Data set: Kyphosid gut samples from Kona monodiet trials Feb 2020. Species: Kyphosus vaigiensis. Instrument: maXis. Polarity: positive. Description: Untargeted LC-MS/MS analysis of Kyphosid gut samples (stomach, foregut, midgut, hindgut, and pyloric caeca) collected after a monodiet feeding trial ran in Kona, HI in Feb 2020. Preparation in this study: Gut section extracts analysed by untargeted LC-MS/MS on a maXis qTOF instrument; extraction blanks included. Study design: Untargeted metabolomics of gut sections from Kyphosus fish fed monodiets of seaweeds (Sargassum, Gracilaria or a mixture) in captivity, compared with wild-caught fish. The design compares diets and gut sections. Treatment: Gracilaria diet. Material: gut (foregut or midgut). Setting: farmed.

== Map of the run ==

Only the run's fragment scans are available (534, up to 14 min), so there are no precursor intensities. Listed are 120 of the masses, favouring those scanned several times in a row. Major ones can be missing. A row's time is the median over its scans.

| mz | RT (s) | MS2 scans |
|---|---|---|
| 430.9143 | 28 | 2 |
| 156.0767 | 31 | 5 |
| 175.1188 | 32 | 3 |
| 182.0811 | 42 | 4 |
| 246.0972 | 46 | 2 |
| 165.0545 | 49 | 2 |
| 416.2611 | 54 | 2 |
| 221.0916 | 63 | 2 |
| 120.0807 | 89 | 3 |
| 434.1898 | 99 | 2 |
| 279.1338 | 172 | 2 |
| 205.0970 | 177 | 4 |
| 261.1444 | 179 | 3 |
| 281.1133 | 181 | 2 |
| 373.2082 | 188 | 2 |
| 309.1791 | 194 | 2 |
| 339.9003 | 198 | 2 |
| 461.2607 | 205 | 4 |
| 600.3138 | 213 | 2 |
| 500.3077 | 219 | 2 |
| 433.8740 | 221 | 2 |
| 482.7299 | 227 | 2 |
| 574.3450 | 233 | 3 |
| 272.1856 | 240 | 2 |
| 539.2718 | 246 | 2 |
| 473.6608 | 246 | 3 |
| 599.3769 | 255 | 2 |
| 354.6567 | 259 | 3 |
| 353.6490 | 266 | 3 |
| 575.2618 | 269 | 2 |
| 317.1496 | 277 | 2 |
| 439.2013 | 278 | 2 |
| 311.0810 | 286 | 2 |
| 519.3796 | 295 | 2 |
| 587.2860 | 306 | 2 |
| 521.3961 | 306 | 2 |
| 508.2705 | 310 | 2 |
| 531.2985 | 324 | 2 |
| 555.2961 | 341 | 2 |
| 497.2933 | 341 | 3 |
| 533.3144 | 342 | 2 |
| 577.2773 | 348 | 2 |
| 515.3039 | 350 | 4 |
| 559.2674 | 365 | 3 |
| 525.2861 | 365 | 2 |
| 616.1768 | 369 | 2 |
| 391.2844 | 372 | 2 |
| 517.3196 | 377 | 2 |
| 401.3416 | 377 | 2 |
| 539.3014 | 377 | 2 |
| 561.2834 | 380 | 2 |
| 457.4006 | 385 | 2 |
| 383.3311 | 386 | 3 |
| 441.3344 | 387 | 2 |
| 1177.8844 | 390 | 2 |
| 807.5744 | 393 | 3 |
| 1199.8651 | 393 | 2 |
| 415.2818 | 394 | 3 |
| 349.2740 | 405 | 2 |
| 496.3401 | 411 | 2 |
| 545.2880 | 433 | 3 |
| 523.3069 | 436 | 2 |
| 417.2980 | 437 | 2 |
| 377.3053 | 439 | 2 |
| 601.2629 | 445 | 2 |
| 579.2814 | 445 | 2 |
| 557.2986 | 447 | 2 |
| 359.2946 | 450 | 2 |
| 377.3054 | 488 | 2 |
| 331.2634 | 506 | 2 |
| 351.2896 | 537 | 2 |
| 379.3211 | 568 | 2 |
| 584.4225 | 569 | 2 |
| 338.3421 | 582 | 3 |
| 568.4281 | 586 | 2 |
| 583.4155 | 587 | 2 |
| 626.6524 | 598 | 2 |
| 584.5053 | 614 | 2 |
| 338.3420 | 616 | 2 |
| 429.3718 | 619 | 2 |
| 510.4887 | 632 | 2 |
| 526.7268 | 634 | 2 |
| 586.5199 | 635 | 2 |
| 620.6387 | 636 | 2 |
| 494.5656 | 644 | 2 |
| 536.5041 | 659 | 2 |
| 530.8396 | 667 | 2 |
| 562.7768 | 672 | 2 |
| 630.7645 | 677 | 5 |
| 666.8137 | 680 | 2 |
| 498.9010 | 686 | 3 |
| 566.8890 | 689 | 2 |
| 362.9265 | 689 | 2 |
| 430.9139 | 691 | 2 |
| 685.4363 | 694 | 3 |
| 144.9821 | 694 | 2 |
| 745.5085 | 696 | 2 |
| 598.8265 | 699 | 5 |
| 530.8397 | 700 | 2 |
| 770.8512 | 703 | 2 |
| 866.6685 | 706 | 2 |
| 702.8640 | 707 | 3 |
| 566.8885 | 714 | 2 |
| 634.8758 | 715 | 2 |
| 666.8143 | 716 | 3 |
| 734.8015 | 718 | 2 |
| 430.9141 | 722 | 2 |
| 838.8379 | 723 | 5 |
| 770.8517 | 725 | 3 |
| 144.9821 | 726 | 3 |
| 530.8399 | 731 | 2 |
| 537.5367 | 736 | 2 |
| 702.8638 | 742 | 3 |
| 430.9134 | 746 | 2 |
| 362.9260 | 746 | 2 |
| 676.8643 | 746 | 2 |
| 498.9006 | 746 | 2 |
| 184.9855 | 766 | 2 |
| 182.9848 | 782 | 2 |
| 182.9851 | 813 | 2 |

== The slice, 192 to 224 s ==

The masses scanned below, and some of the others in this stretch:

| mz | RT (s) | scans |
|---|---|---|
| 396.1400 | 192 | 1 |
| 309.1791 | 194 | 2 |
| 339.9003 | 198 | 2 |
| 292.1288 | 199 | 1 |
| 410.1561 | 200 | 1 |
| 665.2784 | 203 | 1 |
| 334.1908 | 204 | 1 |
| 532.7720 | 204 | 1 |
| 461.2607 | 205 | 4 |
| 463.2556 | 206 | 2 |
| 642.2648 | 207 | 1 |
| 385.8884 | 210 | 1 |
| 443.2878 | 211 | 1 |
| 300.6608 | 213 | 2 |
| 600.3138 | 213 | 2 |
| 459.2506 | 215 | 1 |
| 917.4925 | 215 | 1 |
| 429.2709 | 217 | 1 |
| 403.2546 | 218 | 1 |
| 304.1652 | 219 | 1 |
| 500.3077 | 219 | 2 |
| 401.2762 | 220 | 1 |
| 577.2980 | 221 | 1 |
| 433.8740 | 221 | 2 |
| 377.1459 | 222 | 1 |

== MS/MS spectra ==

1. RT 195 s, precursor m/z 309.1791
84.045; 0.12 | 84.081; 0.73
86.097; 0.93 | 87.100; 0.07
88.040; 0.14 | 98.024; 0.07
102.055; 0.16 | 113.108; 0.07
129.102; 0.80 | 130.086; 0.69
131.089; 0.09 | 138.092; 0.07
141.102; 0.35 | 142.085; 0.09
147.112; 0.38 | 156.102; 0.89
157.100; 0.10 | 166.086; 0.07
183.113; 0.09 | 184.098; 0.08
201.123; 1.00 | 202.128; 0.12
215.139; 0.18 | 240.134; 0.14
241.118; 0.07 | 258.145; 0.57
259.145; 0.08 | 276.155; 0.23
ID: By mass alone: 156.102 C8H14NO2+, 147.112 C6H15N2O2+, 141.102 C7H13N2O+, 138.092 C8H12NO+, 130.086 C6H12NO2+, 129.102 C6H13N2O+, 102.055 C4H8NO2+, 98.024 C4H4NO2+, 86.097 C5H12N+, 84.081 C5H10N+. No formula scored well. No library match.

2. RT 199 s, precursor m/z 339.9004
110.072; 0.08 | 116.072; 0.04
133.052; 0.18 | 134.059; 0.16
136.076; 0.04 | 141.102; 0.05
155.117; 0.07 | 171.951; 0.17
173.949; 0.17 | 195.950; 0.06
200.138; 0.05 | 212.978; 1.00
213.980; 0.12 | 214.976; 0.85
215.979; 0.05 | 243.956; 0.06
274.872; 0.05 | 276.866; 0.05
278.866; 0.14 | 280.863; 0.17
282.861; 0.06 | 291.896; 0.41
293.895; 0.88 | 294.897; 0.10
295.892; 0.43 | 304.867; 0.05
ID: Reads as inorganic or metal-containing ion. Estimated probability 0.80.

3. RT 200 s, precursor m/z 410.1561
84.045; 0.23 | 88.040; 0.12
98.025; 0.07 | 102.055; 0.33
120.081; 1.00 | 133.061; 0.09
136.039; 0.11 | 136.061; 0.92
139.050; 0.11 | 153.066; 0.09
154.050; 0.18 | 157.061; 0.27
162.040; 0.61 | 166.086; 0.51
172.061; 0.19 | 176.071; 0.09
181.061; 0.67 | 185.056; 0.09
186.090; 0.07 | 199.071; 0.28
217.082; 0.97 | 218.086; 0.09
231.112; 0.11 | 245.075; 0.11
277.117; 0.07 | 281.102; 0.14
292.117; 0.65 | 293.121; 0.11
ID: Tentatively Asp-Glu-Phe, NC(CC(=O)O)C(=O)NC(CCC(=O)O)C(=O)NC(Cc1ccccc1)C(=O)O or a related isomer (C18H23N3O8, [M+H]+). Estimated probability 0.63.
Peak assignments: 292.117 C15H18NO5+; 281.102 C14H17O6+; 231.112 C13H15N2O2+; 217.082 C8H13N2O5+; 199.071 C8H11N2O4+; 186.090 C12H12NO+; 185.056 C7H9N2O4+; 181.061 C8H9N2O3+; 176.071 C10H10NO2+; 172.061 C7H10NO4+; 166.086 C9H12NO2+; 162.040 C5H8NO5+; 157.061 C6H9N2O3+; 154.050 C7H8NO3+; 153.066 C7H9N2O2+; 139.050 C6H7N2O2+; 136.061 C4H10NO4+; 136.039 C7H6NO2+; 133.061 C4H9N2O3+; 120.081 C8H10N+; 102.055 C4H8NO2+; 88.040 C3H6NO2+; 84.045 C4H6NO+

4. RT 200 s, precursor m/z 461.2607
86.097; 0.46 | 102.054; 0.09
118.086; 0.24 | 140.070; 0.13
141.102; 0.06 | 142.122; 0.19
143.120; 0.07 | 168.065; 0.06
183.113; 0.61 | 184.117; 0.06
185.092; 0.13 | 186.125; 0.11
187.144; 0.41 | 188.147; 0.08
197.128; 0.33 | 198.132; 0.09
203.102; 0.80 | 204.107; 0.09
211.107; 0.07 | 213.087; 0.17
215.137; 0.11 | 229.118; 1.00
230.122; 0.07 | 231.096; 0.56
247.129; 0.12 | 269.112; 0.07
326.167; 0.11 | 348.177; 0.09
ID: Tentative composition C20H37N4O8+. Estimated probability 0.69.
Structure candidates for C20H36N4O8 [M+H]+, most likely first: CC(C)CC(N)C(=O)NC(C(=O)NC(CCC(=O)O)C(=O)NC(C(=O)O)C(C)C)C(C)O (in silico) 11%; CCC(C)C(N)C(=O)NC(C(=O)NC(CCC(=O)O)C(=O)NC(C(=O)O)C(C)C)C(C)O (in silico) 3%; something else 86%
Peak assignments: 348.177 C14H26N3O7+; 247.129 C10H19N2O5+; 229.118 C10H17N2O4+; 213.087 C9H13N2O4+; 211.107 C10H15N2O3+; 203.102 C8H15N2O4+; 197.128 C10H17N2O2+; 187.144 C9H19N2O2+; 185.092 C8H13N2O3+; 183.113 C9H15N2O2+; 168.065 C8H10NO3+; 142.122 C8H16NO+; 141.102 C7H13N2O+; 140.070 C7H10NO2+; 118.086 C5H12NO2+; 102.054 C4H8NO2+; 86.097 C5H12N+

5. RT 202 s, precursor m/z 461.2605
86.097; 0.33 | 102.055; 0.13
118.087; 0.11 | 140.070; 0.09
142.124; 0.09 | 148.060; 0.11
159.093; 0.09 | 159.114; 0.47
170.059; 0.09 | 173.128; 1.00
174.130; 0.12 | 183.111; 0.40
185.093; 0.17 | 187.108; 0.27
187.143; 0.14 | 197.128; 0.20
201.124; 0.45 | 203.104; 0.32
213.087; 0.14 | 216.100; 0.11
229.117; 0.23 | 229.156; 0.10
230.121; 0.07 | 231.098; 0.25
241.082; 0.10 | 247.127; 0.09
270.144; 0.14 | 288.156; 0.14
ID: Likely formula C20H36N4O8 ([M+H]+, ion C20H37N4O8+). A better scan would help confirm this. Estimated probability 0.92.
Structure candidates for C20H36N4O8 [M+H]+, most likely first: CC(C)CC(NC(=O)C(CCC(=O)O)NC(=O)C(NC(=O)C(N)C(C)C)C(C)O)C(=O)O (in silico) 8%; CCC(C)C(NC(=O)C(CCC(=O)O)NC(=O)C(NC(=O)C(N)C(C)C)C(C)O)C(=O)O (in silico) 6%; something else 86%
Peak assignments: 288.156 C12H22N3O5+; 270.144 C12H20N3O4+; 241.082 C10H13N2O5+; 231.098 C9H15N2O5+; 229.156 C14H19N3+•; 229.117 C10H17N2O4+; 213.087 C9H13N2O4+; 203.104 C8H15N2O4+; 201.124 C9H17N2O3+; 197.128 C10H17N2O2+; 187.108 C8H15N2O3+; 173.128 C8H17N2O2+; 148.060 C5H10NO4+; 118.087 C5H12NO2+; 102.055 C4H8NO2+; 86.097 C5H12N+

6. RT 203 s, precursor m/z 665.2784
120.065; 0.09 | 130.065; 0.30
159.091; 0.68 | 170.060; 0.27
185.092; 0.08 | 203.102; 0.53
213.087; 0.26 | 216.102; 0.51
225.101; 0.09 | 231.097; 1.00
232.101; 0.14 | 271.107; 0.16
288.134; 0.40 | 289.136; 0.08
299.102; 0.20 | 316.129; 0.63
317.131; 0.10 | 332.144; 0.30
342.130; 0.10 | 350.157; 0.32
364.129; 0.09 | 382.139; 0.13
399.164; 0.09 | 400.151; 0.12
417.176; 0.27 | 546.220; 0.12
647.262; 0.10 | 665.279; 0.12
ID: Likely formula C29H40N6O12 ([M+H]+, ion C29H41N6O12+). Estimated probability 0.99.
Structure candidates for C29H40N6O12 [M+H]+, most likely first: CC(O)C(NC(=O)C(CCC(=O)O)NC(=O)C(NC(=O)C(CCC(=O)O)NC(=O)C(N)Cc1c[nH]c2ccccc12)C(C)O)C(=O)O (in silico) 23%; something else 77%
Peak assignments: 665.279 C29H41N6O12+ precursor; 546.220 C25H32N5O9+; 399.164 C19H27O9+; 382.139 C20H20N3O5+; 364.129 C20H18N3O4+; 342.130 C14H20N3O7+; 316.129 C16H18N3O4+; 299.102 C16H15N2O4+; 288.134 C15H18N3O3+; 271.107 C15H15N2O3+; 231.097 C9H15N2O5+; 216.102 C13H14NO2+; 213.087 C9H13N2O4+; 203.102 C8H15N2O4+; 185.092 C8H13N2O3+; 170.060 C11H8NO+; 159.091 C10H11N2+; 130.065 C9H8N+; 120.065 C4H10NO3+

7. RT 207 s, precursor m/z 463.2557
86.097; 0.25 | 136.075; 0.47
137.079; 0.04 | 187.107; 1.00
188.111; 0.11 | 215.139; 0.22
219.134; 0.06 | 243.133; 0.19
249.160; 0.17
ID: Ion formula C23H35N4O6+; adduct and structure open. Estimated probability 0.99. Likely class: Polypeptides.
Peak assignments: 249.160 C14H21N2O2+; 219.134 C9H19N2O4+; 215.139 C10H19N2O3+; 187.107 C8H15N2O3+; 136.075 C8H10NO+; 86.097 C5H12N+

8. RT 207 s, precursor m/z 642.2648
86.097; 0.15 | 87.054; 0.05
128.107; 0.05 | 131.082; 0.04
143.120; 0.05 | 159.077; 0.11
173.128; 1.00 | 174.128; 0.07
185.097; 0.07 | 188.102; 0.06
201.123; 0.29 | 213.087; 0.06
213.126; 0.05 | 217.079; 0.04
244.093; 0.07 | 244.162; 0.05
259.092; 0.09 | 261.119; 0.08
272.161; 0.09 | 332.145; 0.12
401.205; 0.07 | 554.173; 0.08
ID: C34H34F2N7O4+ fits the precursor's mass; [M+H]+ of C34H33F2N7O4. Structure not assigned.
Peak assignments: 554.173 C29H22F2N7O3+ (loss of C5H12O); 261.119 C15H15F2N2+; 244.162 C12H20F2N3+; 244.093 C15H12F2N+; 217.079 C9H11F2N2O2+; 213.126 C8H14FN6+; 213.087 C9H13N2O4+; 201.123 C9H17N2O3+; 188.102 C7H14N3O3+; 173.128 C8H17N2O2+; 159.077 C6H11N2O3+; 131.082 C5H11N2O2+; 128.107 C7H14NO+; 86.097 C5H12N+

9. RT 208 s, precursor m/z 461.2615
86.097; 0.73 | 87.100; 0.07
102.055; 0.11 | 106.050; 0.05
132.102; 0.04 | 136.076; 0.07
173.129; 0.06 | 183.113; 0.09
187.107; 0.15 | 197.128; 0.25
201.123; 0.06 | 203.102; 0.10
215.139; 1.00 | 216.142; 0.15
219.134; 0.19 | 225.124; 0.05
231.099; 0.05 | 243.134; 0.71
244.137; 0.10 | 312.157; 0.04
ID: Likely formula C20H36N4O8 ([M+H]+, ion C20H37N4O8+). Estimated probability 0.99. Likely class: Polypeptides.
Peak assignments: 243.134 C11H19N2O4+; 225.124 C11H17N2O3+; 219.134 C9H19N2O4+; 215.139 C10H19N2O3+; 203.102 C8H15N2O4+; 201.123 C9H17N2O3+; 197.128 C10H17N2O2+; 187.107 C8H15N2O3+; 183.113 C9H15N2O2+; 173.129 C8H17N2O2+; 136.076 C8H10NO+; 132.102 C6H14NO2+; 106.050 C3H8NO3+; 102.055 C4H8NO2+; 86.097 C5H12N+

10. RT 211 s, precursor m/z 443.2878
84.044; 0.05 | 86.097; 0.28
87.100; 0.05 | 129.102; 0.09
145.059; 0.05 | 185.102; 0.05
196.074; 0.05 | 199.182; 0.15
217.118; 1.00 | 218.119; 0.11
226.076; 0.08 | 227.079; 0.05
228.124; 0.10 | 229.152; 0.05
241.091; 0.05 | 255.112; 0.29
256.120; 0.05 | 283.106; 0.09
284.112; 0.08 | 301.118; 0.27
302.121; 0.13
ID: Likely formula C21H38N4O6 ([M+H]+, ion C21H39N4O6+). A better scan would help confirm this. Estimated probability 0.81.
Peak assignments: 284.112 C13H18NO6+; 228.124 C11H18NO4+; 217.118 C9H17N2O4+; 129.102 C6H13N2O+; 86.097 C5H12N+; 84.044 C4H6NO+

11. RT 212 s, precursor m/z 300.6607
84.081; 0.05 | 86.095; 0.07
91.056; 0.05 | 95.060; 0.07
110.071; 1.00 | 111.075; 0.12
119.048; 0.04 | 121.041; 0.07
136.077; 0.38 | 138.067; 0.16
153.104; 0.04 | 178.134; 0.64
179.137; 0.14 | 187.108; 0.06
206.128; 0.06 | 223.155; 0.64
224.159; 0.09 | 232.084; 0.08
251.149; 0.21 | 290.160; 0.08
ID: By mass alone: 95.060 C5H7N2+. No formula scored well. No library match.

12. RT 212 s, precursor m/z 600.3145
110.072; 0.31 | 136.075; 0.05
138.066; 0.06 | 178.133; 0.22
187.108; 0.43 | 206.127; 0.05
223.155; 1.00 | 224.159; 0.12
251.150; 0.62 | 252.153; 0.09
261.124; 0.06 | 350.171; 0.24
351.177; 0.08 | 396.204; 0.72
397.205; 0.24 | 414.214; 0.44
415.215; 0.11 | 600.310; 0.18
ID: Likely formula C29H41N7O7 ([M+H]+, ion C29H42N7O7+). Estimated probability 0.95. Likely class: Polypeptides.
Structure candidates for C29H41N7O7 [M+H]+, most likely first: CCC(C)C(NC(=O)C(N)Cc1cnc[nH]1)C(=O)NC(Cc1ccc(O)cc1)C(=O)N1CCCC1C(=O)NC(C)C(=O)O (in silico) 10%; CC(C)CC(NC(=O)C(N)Cc1cnc[nH]1)C(=O)NC(Cc1ccc(O)cc1)C(=O)N1CCCC1C(=O)NC(C)C(=O)O (in silico) 4%; something else 86%
Peak assignments: 600.310 C29H42N7O7+ precursor; 414.214 C21H28N5O4+; 396.204 C21H26N5O3+; 350.171 C17H24N3O5+; 261.124 C14H17N2O3+; 251.150 C12H19N4O2+; 187.108 C8H15N2O3+; 178.133 C10H16N3+; 138.066 C6H8N3O+; 136.075 C8H10NO+; 110.072 C5H8N3+

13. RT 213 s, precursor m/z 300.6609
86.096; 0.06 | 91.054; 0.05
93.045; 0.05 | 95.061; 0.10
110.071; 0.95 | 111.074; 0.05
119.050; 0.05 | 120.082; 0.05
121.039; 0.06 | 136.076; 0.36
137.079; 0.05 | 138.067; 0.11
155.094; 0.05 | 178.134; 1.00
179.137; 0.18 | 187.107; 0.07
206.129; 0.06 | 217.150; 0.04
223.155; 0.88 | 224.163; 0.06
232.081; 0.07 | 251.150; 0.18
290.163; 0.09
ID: By mass alone: 86.096 C5H12N+. No formula scored well. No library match.

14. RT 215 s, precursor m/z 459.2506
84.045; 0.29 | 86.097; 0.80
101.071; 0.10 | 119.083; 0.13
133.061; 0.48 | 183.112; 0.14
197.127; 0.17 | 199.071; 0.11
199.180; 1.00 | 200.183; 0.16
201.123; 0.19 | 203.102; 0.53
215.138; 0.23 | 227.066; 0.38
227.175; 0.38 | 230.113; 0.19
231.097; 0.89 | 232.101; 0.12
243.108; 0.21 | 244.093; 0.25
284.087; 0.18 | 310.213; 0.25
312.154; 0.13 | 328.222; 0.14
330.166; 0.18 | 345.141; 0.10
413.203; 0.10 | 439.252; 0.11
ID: By mass alone: 101.071 C4H9N2O+, 84.045 C4H6NO+. No formula scored well. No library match.

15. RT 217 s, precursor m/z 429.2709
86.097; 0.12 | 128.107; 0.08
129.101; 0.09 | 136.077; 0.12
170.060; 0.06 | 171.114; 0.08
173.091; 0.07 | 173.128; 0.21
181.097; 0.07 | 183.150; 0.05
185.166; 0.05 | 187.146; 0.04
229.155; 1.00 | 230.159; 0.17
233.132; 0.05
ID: Likely formula C20H36N4O6 ([M+H]+, ion C20H37N4O6+). Estimated probability 0.95.
Structure candidates for C20H36N4O6 [M+H]+, most likely first: CCC(C)C(NC(=O)C1CCCN1C(=O)C(NC(=O)C(N)C(C)O)C(C)C)C(=O)O (in silico) 7%; CC(C)CC(NC(=O)C1CCCN1C(=O)C(NC(=O)C(N)C(C)O)C(C)C)C(=O)O (in silico) 6%; something else 87%
Peak assignments: 233.132 C18H17+; 229.155 C11H21N2O3+; 183.150 C10H19N2O+; 181.097 C9H13N2O2+; 173.128 C8H17N2O2+; 171.114 C8H15N2O2+; 170.060 C11H8NO+; 136.077 C8H10NO+; 129.101 C6H13N2O+; 128.107 C7H14NO+; 86.097 C5H12N+

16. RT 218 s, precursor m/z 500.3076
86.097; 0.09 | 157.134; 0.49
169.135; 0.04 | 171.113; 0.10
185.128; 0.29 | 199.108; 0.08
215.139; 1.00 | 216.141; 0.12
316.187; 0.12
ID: Likely formula C23H41N5O7 ([M+H]+, ion C23H42N5O7+). Estimated probability 1.00. Likely class: Polypeptides.
Structure candidates for C23H41N5O7 [M+H]+, most likely first: CCC(C)C(NC(=O)C(C)N)C(=O)NC(C(=O)N1CCCC1C(=O)NC(C(=O)O)C(C)C)C(C)O (in silico) 5%; CC(C)CC(NC(=O)C(C)N)C(=O)NC(C(=O)N1CCCC1C(=O)NC(C(=O)O)C(C)C)C(C)O (in silico) 5%; CCC(C)C(N)C(=O)NC(C)C(=O)NC(C(=O)N1CCCC1C(=O)NC(C(=O)O)C(C)C)C(C)O (in silico) 4%; something else 86%
Peak assignments: 316.187 C14H26N3O5+; 215.139 C10H19N2O3+; 199.108 C9H15N2O3+; 185.128 C9H17N2O2+; 171.113 C8H15N2O2+; 157.134 C8H17N2O+; 86.097 C5H12N+

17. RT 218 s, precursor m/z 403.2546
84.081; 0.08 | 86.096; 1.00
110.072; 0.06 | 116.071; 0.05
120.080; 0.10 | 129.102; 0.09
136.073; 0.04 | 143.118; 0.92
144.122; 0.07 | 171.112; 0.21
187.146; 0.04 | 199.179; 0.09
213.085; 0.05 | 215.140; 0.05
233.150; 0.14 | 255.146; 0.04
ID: Likely formula C18H34N4O6 ([M+H]+, ion C18H35N4O6+). Estimated probability 0.98.
Peak assignments: 255.146 C11H19N4O3+; 233.150 C10H21N2O4+; 171.112 C8H15N2O2+; 143.118 C7H15N2O+; 129.102 C6H13N2O+; 120.080 C8H10N+; 116.071 C5H10NO2+; 110.072 C5H8N3+; 86.096 C5H12N+; 84.081 C5H10N+

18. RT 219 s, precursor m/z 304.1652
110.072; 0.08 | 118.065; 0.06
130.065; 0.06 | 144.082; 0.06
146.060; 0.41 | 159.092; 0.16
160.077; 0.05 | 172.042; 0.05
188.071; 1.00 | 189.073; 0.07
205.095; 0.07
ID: Tentatively Val-trp, CC(C)C(N)C(=O)NC(Cc1c[nH]c2ccccc12)C(=O)O or a related isomer (C16H21N3O3, [M+H]+). Estimated probability 0.62. Likely class: Carboxylic acids and derivatives.
Peak assignments: 188.071 C11H10NO2+; 159.092 C10H11N2+; 146.060 C9H8NO+; 130.065 C9H8N+; 118.065 C8H8N+; 110.072 C5H8N3+

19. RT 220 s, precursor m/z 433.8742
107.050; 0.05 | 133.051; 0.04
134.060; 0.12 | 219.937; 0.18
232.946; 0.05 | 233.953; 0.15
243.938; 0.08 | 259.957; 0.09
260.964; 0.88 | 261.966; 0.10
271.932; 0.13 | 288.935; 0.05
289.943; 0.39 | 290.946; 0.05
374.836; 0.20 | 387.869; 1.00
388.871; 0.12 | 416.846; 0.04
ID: Ion formula C14H10BrClNO2S3+; adduct and structure open. Estimated probability 1.00. Likely class: Carboxylic acids and derivatives.
Peak assignments: 416.846 C14H7BrClO2S3+ (loss of NH3); 387.869 C13H8BrClNS3+ (loss of CH2O2); 374.836 C12H5BrClOS3+ (loss of C2H5NO); 271.932 C10H9BrS2+•; 134.060 C8H8NO+; 107.050 C7H7O+

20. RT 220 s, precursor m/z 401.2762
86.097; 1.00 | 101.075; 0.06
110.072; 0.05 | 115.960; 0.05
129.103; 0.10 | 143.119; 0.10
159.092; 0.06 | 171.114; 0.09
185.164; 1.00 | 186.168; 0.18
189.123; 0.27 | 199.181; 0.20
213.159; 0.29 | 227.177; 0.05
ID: Likely formula C19H36N4O5 ([M+H]+, ion C19H37N4O5+). Estimated probability 0.94. Likely class: Polypeptides.
Peak assignments: 213.159 C11H21N2O2+; 199.181 C11H23N2O+; 189.123 C8H17N2O3+; 185.164 C10H21N2O+; 159.092 C10H11N2+; 129.103 C6H13N2O+; 110.072 C5H8N3+; 86.097 C5H12N+

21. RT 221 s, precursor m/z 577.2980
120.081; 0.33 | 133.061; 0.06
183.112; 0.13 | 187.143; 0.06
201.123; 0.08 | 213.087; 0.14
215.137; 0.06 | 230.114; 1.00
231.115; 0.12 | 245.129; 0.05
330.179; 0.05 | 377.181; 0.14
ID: Likely formula C27H40N6O8 ([M+H]+, ion C27H41N6O8+). Estimated probability 0.96.
Peak assignments: 377.181 C18H25N4O5+; 245.129 C14H17N2O2+; 230.114 C9H16N3O4+; 213.087 C9H13N2O4+; 201.123 C9H17N2O3+; 183.112 C9H15N2O2+; 133.061 C4H9N2O3+; 120.081 C8H10N+

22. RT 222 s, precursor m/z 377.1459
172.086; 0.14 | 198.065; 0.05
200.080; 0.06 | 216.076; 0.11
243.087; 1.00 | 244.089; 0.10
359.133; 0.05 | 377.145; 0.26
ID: C17H20N4O6, [M+H]+: Riboflavin or an isomer (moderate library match). Cc1cc2nc3c(=O)[nH]c(=O)nc-3n(CC(O)C(O)C(O)CO)c2cc1C.
Peak assignments: 377.145 C17H21N4O6+ precursor; 243.087 C12H11N4O2+; 172.086 C10H10N3+

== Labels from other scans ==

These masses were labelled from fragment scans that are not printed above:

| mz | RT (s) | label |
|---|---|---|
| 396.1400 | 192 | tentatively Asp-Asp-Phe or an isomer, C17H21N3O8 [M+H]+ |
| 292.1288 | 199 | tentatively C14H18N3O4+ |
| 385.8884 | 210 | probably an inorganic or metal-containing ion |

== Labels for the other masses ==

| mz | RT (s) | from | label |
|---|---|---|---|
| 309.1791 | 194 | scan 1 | unknown |
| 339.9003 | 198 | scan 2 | probably an inorganic or metal-containing ion |
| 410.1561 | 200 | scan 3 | tentatively Asp-Glu-Phe or an isomer, C18H23N3O8 [M+H]+ |
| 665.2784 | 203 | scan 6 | probably C29H40N6O12 [M+H]+ |
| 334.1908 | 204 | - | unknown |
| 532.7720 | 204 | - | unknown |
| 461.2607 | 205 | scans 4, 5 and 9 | probably C20H36N4O8 [M+H]+ |
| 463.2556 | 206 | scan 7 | C23H35N4O6+ |
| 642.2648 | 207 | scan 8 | probably C34H33F2N7O4 [M+H]+ |
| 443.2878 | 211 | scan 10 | probably C21H38N4O6 [M+H]+ |
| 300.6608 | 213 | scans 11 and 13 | unknown |
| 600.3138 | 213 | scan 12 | probably C29H41N7O7 [M+H]+ |
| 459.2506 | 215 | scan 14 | unknown |
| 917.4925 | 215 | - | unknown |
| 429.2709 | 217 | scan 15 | probably C20H36N4O6 [M+H]+ |
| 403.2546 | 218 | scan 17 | probably C18H34N4O6 [M+H]+ |
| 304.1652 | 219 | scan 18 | tentatively Val-trp or an isomer, C16H21N3O3 [M+H]+ |
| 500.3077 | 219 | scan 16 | probably C23H41N5O7 [M+H]+ |
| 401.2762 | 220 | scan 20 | probably C19H36N4O5 [M+H]+ |
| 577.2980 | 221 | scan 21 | probably C27H40N6O8 [M+H]+ |
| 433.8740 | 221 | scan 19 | C14H10BrClNO2S3+ |
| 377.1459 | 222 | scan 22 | tentatively Riboflavin or an isomer, C17H20N4O6 [M+H]+ |